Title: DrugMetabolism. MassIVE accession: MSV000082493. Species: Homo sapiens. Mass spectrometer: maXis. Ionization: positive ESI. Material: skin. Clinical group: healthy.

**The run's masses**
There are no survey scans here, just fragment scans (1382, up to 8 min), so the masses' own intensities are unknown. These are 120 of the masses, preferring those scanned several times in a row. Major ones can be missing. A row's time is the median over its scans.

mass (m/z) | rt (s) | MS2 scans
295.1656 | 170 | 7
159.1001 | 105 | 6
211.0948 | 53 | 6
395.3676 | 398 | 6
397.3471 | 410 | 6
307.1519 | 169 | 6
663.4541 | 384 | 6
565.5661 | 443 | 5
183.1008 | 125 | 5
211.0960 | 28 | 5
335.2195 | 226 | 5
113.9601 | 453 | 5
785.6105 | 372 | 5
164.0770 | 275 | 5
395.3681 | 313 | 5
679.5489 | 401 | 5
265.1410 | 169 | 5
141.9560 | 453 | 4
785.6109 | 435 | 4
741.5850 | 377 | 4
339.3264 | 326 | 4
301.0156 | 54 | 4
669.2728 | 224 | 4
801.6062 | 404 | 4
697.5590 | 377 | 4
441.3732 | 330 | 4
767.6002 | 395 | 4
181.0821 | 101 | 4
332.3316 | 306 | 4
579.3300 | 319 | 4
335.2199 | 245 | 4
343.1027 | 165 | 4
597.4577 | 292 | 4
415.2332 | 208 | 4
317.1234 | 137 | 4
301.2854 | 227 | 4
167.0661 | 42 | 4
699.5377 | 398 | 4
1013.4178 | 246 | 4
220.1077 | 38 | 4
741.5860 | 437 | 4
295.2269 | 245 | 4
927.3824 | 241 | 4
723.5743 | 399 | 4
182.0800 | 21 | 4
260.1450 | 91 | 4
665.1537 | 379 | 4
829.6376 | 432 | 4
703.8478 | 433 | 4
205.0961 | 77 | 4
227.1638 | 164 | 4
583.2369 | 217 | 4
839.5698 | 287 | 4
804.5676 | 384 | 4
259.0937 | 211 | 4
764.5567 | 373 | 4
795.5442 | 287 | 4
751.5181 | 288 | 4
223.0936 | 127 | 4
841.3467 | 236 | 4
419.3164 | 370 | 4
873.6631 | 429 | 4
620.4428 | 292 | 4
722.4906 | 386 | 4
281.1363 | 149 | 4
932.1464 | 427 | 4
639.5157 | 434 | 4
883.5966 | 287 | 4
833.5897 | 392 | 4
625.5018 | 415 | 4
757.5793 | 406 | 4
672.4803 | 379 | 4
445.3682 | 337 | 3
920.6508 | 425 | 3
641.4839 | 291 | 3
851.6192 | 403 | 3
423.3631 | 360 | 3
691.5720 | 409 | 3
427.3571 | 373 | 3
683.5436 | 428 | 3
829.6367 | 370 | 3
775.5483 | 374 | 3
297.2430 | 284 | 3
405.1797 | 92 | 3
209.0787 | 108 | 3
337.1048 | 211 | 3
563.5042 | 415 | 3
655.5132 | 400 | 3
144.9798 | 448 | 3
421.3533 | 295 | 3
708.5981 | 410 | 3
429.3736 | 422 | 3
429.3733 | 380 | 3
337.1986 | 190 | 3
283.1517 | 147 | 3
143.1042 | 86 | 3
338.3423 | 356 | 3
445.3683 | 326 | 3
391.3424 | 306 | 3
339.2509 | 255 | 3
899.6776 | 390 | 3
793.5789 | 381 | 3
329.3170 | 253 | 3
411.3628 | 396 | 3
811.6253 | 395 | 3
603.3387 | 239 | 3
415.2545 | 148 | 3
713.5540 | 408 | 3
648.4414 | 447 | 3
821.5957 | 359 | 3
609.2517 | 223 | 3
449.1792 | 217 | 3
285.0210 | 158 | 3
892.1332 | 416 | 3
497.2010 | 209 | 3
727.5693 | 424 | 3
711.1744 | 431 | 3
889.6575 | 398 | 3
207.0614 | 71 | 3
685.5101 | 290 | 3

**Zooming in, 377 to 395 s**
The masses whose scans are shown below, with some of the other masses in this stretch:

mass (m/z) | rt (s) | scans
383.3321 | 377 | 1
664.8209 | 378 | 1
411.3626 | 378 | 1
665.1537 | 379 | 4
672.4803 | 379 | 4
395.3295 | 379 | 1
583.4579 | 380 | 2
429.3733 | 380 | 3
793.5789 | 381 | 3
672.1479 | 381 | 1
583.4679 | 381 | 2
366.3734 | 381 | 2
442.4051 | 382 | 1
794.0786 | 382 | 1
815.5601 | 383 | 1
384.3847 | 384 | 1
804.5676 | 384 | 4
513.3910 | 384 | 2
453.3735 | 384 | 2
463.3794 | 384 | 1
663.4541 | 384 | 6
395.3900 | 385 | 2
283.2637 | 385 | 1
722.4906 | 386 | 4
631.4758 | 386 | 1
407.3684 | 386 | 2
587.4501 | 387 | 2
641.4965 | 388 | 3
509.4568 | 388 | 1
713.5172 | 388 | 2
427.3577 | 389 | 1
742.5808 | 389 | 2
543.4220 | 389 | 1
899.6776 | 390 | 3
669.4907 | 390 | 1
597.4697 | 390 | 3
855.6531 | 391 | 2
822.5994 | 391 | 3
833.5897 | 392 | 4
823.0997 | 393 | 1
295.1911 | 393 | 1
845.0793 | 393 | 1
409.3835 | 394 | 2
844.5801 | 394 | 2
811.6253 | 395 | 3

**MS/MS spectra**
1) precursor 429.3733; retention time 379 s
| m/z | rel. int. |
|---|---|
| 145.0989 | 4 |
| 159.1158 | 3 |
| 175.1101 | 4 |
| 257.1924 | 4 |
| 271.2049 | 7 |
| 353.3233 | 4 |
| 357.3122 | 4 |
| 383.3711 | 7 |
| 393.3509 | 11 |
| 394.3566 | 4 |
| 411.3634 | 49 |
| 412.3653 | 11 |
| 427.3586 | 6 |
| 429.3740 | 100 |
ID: Likely formula C29H48O2 ([M+H]+, ion C29H49O2+). (p = 0.77).
Structure candidates for C29H48O2 [M+H]+, most likely first: CCC(CCC(C)C1CCC2C3C(=O)C=C4CC(O)CCC4(C)C3CCC12C)C(C)C (0.12) | CCC(CCC(C)C1CCC2C3C(C=O)=C4CC(O)CCC4(C)C3CCC12C)C(C)C (0.08) | Stigmastane-3,6-dione, CCC(CCC(C)C1CCC2C3CC(=O)C4CC(=O)CCC4(C)C3CCC12C)C(C)C (0.04) | other (0.76)
Annotated peaks: 145.0989 C11H13+ | 159.1158 C12H15+ | 175.1101 C12H15O+ | 271.2049 C19H27O+ (C10H22O lost) | 357.3122 C25H41O+ (C4H8O lost) | 393.3509 C29H45+ (2 H2O lost) | 411.3634 C29H47O+ (H2O lost) | 429.3740 C29H49O2+ (precursor)

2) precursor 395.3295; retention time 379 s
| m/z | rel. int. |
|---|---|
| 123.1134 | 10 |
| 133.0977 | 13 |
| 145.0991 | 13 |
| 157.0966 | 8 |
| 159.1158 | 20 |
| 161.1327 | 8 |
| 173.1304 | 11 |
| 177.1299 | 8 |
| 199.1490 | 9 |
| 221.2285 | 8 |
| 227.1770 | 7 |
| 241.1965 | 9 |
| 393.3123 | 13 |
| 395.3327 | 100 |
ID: Best ion formula, uncertain: C28H43O+.

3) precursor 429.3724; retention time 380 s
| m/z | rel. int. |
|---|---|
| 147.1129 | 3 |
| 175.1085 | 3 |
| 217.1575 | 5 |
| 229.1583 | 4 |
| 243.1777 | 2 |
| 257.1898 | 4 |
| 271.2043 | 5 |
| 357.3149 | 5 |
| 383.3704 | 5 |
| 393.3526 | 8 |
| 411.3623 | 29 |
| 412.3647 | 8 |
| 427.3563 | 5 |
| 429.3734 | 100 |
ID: Likely formula C29H48O2 ([M+H]+, ion C29H49O2+). (p = 0.76).
Structure candidates for C29H48O2 [M+H]+, most likely first: CCC(CCC(C)C1CCC2C3C(=O)C=C4CC(O)CCC4(C)C3CCC12C)C(C)C (0.12) | CCC(CCC(C)C1CCC2C3C(C=O)=C4CC(O)CCC4(C)C3CCC12C)C(C)C (0.08) | Stigmastane-3,6-dione, CCC(CCC(C)C1CCC2C3CC(=O)C4CC(=O)CCC4(C)C3CCC12C)C(C)C (0.04) | other (0.76)
Annotated peaks: 217.1575 C15H21O+ | 229.1583 C16H21O+ | 257.1898 C18H25O+ (C11H24O lost) | 271.2043 C19H27O+ (C10H22O lost) | 357.3149 C25H41O+ (C4H8O lost) | 393.3526 C29H45+ (2 H2O lost) | 411.3623 C29H47O+ (H2O lost) | 429.3734 C29H49O2+ (precursor)

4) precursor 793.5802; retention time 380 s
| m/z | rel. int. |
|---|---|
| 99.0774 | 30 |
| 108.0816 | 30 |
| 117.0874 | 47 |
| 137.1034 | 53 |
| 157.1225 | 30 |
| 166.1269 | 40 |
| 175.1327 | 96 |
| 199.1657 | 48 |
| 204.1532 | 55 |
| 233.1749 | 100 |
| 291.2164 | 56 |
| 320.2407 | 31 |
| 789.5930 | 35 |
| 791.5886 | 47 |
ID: Best ion formula, uncertain: C44H83NaO8P+. This ion alone may not settle the call.

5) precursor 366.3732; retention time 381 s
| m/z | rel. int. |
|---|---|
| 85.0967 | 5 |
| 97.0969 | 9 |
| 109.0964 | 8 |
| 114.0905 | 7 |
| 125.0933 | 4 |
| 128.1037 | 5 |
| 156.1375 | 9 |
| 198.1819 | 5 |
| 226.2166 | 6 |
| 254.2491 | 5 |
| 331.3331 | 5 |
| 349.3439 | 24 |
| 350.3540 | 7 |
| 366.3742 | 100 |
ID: Tentatively the lipid FA 24:1 amide (C24H47NO, [M+H]+). (p = 0.60).
Annotated peaks: 114.0905 C6H12NO+ | 156.1375 C9H18NO+ | 226.2166 C14H28NO+ (C10H20 lost) | 254.2491 C16H32NO+ (C8H16 lost) | 331.3331 C24H43+ (H2O + NH3 lost) | 349.3439 C24H45O+ (NH3 lost) | 366.3742 C24H48NO+ (precursor)

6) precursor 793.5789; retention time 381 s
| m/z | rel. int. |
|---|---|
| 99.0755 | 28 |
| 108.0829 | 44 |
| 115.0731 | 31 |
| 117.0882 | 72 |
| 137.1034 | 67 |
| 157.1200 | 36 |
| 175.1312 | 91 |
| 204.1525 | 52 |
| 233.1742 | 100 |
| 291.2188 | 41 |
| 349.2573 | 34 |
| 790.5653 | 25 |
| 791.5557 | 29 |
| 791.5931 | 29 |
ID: Best ion formula, uncertain: C44H83NaO8P+. This ion alone may not settle the call.

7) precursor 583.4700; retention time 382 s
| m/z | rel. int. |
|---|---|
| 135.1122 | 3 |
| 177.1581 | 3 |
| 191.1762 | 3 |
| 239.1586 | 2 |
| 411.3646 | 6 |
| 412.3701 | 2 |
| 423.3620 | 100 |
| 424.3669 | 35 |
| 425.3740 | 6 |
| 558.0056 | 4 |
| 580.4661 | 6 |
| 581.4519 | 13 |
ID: The ion is C38H63O4+. (p = 0.92).
Annotated peaks: 411.3646 C29H47O+ (C9H16O3 lost) | 423.3620 C30H47O+ (C8H16O3 lost) | 425.3740 C30H49O+ (C8H14O3 lost)

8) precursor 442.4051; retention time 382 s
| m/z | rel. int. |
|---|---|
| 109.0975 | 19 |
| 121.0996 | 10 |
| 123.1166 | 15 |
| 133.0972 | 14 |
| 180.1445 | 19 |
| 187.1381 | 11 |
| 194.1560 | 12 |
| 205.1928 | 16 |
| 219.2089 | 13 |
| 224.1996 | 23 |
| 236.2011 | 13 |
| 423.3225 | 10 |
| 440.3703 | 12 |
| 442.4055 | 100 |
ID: Best ion formula, uncertain: C30H52NO+. This ion alone may not settle the call.

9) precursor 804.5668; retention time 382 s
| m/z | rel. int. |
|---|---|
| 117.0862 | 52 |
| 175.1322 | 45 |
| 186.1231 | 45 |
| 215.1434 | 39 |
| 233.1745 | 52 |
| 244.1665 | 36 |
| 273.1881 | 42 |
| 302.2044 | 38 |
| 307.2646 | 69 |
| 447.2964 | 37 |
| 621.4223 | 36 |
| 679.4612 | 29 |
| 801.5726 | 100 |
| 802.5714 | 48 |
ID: Best ion formula, uncertain: C45H79N3O7P+. This ion alone may not settle the call. (p = 0.60).
Annotated peaks: 175.1322 C9H19O3+ | 186.1231 C8H16N3O2+ | 215.1434 C15H19O+ | 307.2646 C20H35O2+ | 621.4223 C36H62O6P+ (C9H17N3O lost) | 679.4612 C39H68O7P+ (C6H11N3 lost)

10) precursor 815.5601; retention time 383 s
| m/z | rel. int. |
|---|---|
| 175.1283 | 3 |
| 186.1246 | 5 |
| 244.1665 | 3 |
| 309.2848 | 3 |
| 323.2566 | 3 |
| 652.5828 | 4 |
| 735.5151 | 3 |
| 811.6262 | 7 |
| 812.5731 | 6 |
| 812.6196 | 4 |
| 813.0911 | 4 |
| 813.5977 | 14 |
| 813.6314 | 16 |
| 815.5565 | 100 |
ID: Best ion formula, uncertain: C46H81NaO8P+. This ion alone may not settle the call.

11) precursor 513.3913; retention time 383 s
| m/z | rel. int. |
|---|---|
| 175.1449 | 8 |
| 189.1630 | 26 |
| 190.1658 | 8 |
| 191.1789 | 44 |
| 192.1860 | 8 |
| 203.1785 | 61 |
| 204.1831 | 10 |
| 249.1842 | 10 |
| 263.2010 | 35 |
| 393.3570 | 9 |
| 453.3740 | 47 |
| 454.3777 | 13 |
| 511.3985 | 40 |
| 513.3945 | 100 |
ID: The ion is C33H53O4+. (p = 1.00). Class: Prenol lipids.
Annotated peaks: 189.1630 C14H21+ | 191.1789 C14H23+ | 203.1785 C15H23+ | 249.1842 C16H25O2+ | 263.2010 C17H27O2+ | 453.3740 C31H49O2+ (C2H4O2 lost) | 513.3945 C33H53O4+ (precursor)

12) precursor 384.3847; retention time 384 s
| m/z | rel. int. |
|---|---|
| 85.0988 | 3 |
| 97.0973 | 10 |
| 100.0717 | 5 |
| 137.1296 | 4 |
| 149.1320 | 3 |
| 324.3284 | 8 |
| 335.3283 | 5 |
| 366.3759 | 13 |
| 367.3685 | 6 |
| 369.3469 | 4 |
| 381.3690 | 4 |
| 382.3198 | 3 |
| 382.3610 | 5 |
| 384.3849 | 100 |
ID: Best ion formula, uncertain: C24H50NO2+.

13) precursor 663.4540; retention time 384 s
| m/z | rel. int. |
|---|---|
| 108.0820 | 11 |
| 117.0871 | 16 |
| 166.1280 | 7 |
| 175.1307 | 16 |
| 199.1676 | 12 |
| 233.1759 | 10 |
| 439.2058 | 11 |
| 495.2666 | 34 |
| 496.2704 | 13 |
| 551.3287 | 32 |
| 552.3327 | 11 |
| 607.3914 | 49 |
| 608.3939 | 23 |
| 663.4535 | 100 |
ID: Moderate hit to Tris(2,4-di-tert-butylphenyl)phosphate, CC(C)(C)c1ccc(OP(=O)(Oc2ccc(C(C)(C)C)cc2C(C)(C)C)Oc2ccc(C(C)(C)C)cc2C(C)(C)C)c(C(C)(C)C)c1; C42H63O4P as [M+H]+. The formula is firmer than the structure. Belongs to Organic acids and derivatives / Organic phosphoric acids and derivatives.
Annotated peaks: 439.2058 C26H32O4P+ | 495.2666 C30H40O4P+ (C12H24 lost) | 551.3287 C34H48O4P+ (C8H16 lost) | 607.3914 C38H56O4P+ (C4H8 lost) | 663.4535 C42H64O4P+ (precursor)

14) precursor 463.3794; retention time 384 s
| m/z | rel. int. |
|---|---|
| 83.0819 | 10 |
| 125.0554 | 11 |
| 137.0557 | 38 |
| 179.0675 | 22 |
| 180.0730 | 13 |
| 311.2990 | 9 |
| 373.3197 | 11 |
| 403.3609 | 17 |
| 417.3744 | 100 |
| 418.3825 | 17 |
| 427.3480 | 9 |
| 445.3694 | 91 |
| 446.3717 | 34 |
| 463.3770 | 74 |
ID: Best ion formula, uncertain: C29H51O4+. (p = 0.59).
Annotated peaks: 417.3744 C28H49O2+ (CH2O2 lost) | 445.3694 C29H49O3+ (H2O lost)

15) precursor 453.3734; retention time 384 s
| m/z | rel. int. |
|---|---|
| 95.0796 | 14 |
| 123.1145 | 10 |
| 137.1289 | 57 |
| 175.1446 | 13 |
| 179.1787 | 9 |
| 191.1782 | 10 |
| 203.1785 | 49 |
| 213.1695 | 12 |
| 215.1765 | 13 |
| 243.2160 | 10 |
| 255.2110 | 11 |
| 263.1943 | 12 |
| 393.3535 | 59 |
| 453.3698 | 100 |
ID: The ion is C31H49O2+.

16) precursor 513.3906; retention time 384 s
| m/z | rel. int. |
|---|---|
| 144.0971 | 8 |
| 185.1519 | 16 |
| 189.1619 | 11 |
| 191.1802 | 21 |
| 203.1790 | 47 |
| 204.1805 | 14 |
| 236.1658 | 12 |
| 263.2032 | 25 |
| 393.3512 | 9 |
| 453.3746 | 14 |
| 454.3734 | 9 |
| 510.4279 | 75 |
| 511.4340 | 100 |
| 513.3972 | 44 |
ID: The ion is C33H53O4+. A better scan would help confirm this.

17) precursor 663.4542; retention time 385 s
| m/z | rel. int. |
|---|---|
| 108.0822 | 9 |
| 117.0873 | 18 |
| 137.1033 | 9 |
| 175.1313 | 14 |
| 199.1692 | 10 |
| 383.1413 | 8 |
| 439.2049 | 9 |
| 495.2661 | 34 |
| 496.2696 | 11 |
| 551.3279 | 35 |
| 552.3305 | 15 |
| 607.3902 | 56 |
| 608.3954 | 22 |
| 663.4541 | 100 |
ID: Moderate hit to Tris(2,4-di-tert-butylphenyl)phosphate, CC(C)(C)c1ccc(OP(=O)(Oc2ccc(C(C)(C)C)cc2C(C)(C)C)Oc2ccc(C(C)(C)C)cc2C(C)(C)C)c(C(C)(C)C)c1; C42H63O4P as [M+H]+. The formula is firmer than the structure. Belongs to Organic acids and derivatives / Organic phosphoric acids and derivatives.
Annotated peaks: 383.1413 C22H24O4P+ | 439.2049 C26H32O4P+ | 495.2661 C30H40O4P+ (C12H24 lost) | 551.3279 C34H48O4P+ (C8H16 lost) | 607.3902 C38H56O4P+ (C4H8 lost) | 663.4541 C42H64O4P+ (precursor)

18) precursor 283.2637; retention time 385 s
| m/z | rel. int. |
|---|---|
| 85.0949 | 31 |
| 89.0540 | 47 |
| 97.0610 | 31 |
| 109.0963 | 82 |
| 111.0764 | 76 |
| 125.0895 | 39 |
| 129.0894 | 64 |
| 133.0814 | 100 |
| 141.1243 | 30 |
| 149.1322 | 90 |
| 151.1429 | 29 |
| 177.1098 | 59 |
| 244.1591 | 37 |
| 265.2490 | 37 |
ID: Best ion formula, uncertain: C18H35O2+. Some main peaks are unassigned, so the spectrum may be mixed.

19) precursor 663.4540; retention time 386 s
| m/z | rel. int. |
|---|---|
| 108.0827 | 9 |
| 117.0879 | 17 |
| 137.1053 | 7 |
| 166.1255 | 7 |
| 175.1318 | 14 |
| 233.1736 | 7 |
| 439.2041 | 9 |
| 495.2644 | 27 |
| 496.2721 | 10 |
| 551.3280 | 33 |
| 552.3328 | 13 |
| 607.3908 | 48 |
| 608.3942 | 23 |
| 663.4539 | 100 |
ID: Level 3: C42H63O4P | [M+H]+ | Tris(2,4-di-tert-butylphenyl)phosphate or isomer | CC(C)(C)c1ccc(OP(=O)(Oc2ccc(C(C)(C)C)cc2C(C)(C)C)Oc2ccc(C(C)(C)C)cc2C(C)(C)C)c(C(C)(C)C)c1. Belongs to Organic acids and derivatives / Organic phosphoric acids and derivatives.
Annotated peaks: 439.2041 C26H32O4P+ | 495.2644 C30H40O4P+ (C12H24 lost) | 551.3280 C34H48O4P+ (C8H16 lost) | 607.3908 C38H56O4P+ (C4H8 lost) | 663.4539 C42H64O4P+ (precursor)

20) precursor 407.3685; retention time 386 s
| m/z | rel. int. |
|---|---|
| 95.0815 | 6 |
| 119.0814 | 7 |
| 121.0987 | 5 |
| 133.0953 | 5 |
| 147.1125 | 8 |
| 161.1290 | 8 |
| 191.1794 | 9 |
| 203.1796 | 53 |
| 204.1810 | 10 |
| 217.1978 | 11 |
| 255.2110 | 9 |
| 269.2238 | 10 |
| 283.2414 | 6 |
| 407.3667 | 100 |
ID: The ion is C30H47+. (p = 0.99).
Annotated peaks: 191.1794 C14H23+ | 203.1796 C15H23+ | 255.2110 C19H27+ (C11H20 lost) | 269.2238 C20H29+ (C10H18 lost) | 283.2414 C21H31+ (C9H16 lost) | 407.3667 C30H47+ (precursor)

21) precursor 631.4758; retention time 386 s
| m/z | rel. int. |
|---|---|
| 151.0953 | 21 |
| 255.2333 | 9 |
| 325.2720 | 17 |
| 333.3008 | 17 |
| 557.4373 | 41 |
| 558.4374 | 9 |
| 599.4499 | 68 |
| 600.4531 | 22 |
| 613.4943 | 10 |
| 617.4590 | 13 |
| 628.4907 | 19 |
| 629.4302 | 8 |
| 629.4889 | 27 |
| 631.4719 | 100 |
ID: Best ion formula, uncertain: C33H68NaO9+. This ion alone may not settle the call. (p = 0.56).
Annotated peaks: 151.0953 C6H15O4+ | 255.2333 C16H31O2+ | 333.3008 C19H41O4+ | 599.4499 C32H64NaO8+ (CH4O lost) | 617.4590 C32H66NaO9+ (CH2 lost) | 631.4719 C33H68NaO9+ (precursor)

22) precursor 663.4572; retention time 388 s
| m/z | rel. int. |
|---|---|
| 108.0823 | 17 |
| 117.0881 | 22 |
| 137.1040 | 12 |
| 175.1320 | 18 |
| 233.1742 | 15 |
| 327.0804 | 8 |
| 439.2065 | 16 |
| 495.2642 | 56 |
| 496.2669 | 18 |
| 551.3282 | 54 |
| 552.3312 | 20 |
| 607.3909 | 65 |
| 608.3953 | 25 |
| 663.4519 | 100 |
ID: Tentative: Tris(2,4-di-tert-butylphenyl)phosphate (C42H63O4P, [M+H]+), CC(C)(C)c1ccc(OP(=O)(Oc2ccc(C(C)(C)C)cc2C(C)(C)C)Oc2ccc(C(C)(C)C)cc2C(C)(C)C)c(C(C)(C)C)c1, or a close isomer. (Organic phosphoric acids and derivatives).
Annotated peaks: 495.2642 C30H40O4P+ (C12H24 lost) | 551.3282 C34H48O4P+ (C8H16 lost) | 607.3909 C38H56O4P+ (C4H8 lost) | 663.4519 C42H64O4P+ (precursor)

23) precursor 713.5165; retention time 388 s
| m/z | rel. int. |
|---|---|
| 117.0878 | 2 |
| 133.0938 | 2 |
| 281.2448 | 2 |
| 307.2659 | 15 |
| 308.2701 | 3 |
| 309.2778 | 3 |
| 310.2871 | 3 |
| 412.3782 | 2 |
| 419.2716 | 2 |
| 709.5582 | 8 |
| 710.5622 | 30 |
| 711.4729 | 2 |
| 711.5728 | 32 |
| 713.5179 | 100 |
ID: Best ion formula, uncertain: C38H74NaO10+. This ion alone may not settle the call.

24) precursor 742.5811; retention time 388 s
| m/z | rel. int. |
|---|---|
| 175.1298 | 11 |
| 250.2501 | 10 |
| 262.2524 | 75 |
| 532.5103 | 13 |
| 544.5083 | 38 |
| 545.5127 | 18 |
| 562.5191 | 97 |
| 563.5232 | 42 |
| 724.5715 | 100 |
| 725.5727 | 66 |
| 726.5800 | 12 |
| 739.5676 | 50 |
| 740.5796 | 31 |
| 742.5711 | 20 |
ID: Likely formula C42H79NO9 ([M+H]+, ion C42H80NO9+). (p = 0.95). Class: Sphingolipids.
Annotated peaks: 250.2501 C17H32N+ | 262.2524 C18H32N+ | 532.5103 C35H66NO2+ | 544.5083 C36H66NO2+ (C6H14O7 lost) | 562.5191 C36H68NO3+ (C6H12O6 lost) | 724.5715 C42H78NO8+ (H2O lost) | 742.5711 C42H80NO9+ (precursor)

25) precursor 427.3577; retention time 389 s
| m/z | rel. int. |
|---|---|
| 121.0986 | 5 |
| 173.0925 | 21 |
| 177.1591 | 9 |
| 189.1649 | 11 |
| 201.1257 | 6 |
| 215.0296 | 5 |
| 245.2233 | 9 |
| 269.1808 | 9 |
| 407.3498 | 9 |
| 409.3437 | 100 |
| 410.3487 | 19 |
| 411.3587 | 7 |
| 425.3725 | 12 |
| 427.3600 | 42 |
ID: The ion is C29H47O2+. (p = 0.91).
Annotated peaks: 189.1649 C14H21+ | 201.1257 C14H17O+ | 245.2233 C18H29+ (C11H18O2 lost) | 409.3437 C29H45O+ (H2O lost) | 427.3600 C29H47O2+ (precursor)

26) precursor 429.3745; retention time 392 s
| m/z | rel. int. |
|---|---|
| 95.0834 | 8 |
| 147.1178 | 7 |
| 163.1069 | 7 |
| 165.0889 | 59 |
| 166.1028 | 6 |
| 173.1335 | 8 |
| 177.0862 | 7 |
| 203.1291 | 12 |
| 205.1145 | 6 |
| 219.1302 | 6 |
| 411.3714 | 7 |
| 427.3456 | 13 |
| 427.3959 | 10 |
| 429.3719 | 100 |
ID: The ion is C29H49O2+. A better scan would help confirm this.

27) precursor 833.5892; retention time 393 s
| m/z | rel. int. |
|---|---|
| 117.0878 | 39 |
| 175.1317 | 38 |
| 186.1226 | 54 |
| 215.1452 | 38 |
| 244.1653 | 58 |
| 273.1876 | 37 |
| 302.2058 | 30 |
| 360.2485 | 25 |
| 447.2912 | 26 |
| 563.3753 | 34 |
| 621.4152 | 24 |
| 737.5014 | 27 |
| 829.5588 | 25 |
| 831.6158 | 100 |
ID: Best ion formula, uncertain: C48H83NO8P+. What was isolated is the M+1 isotope of that ion.

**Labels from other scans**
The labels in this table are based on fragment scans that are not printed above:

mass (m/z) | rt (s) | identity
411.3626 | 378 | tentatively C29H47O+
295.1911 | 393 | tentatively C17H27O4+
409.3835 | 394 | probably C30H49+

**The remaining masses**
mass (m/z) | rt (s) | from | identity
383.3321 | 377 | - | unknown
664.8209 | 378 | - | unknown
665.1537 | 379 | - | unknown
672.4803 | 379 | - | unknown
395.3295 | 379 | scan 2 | tentatively C28H43O+
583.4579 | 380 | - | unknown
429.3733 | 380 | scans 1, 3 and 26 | probably C29H48O2 [M+H]+
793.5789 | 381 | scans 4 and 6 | tentatively C44H83NaO8P+
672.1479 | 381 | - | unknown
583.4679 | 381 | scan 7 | C38H63O4+
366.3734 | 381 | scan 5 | tentatively FA 24:1 amide, C24H47NO [M+H]+, usually a lab contaminant
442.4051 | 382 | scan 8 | tentatively C30H52NO+
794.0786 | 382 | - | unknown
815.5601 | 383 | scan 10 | tentatively C46H81NaO8P+
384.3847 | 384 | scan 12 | tentatively C24H50NO2+
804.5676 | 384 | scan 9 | tentatively C45H79N3O7P+
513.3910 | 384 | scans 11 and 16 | C33H53O4+
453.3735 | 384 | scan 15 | probably C31H49O2+
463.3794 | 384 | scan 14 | tentatively C29H51O4+
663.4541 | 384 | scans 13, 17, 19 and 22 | tentatively Tris(2,4-di-tert-butylphenyl)phosphate or an isomer, C42H63O4P [M+H]+, usually a lab contaminant
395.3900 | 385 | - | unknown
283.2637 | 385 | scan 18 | tentatively C18H35O2+ (the spectrum may be mixed)
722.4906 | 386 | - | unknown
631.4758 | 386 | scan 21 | tentatively C33H68NaO9+
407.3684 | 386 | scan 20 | C30H47+
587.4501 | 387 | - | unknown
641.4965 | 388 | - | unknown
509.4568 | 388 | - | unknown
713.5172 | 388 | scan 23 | tentatively C38H74NaO10+
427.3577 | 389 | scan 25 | C29H47O2+
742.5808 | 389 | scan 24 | probably C42H79NO9 [M+H]+
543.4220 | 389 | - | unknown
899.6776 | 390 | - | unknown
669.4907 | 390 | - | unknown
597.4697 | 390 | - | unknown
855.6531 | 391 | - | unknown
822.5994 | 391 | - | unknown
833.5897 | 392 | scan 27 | perhaps an isotope peak of C48H83NO8P+
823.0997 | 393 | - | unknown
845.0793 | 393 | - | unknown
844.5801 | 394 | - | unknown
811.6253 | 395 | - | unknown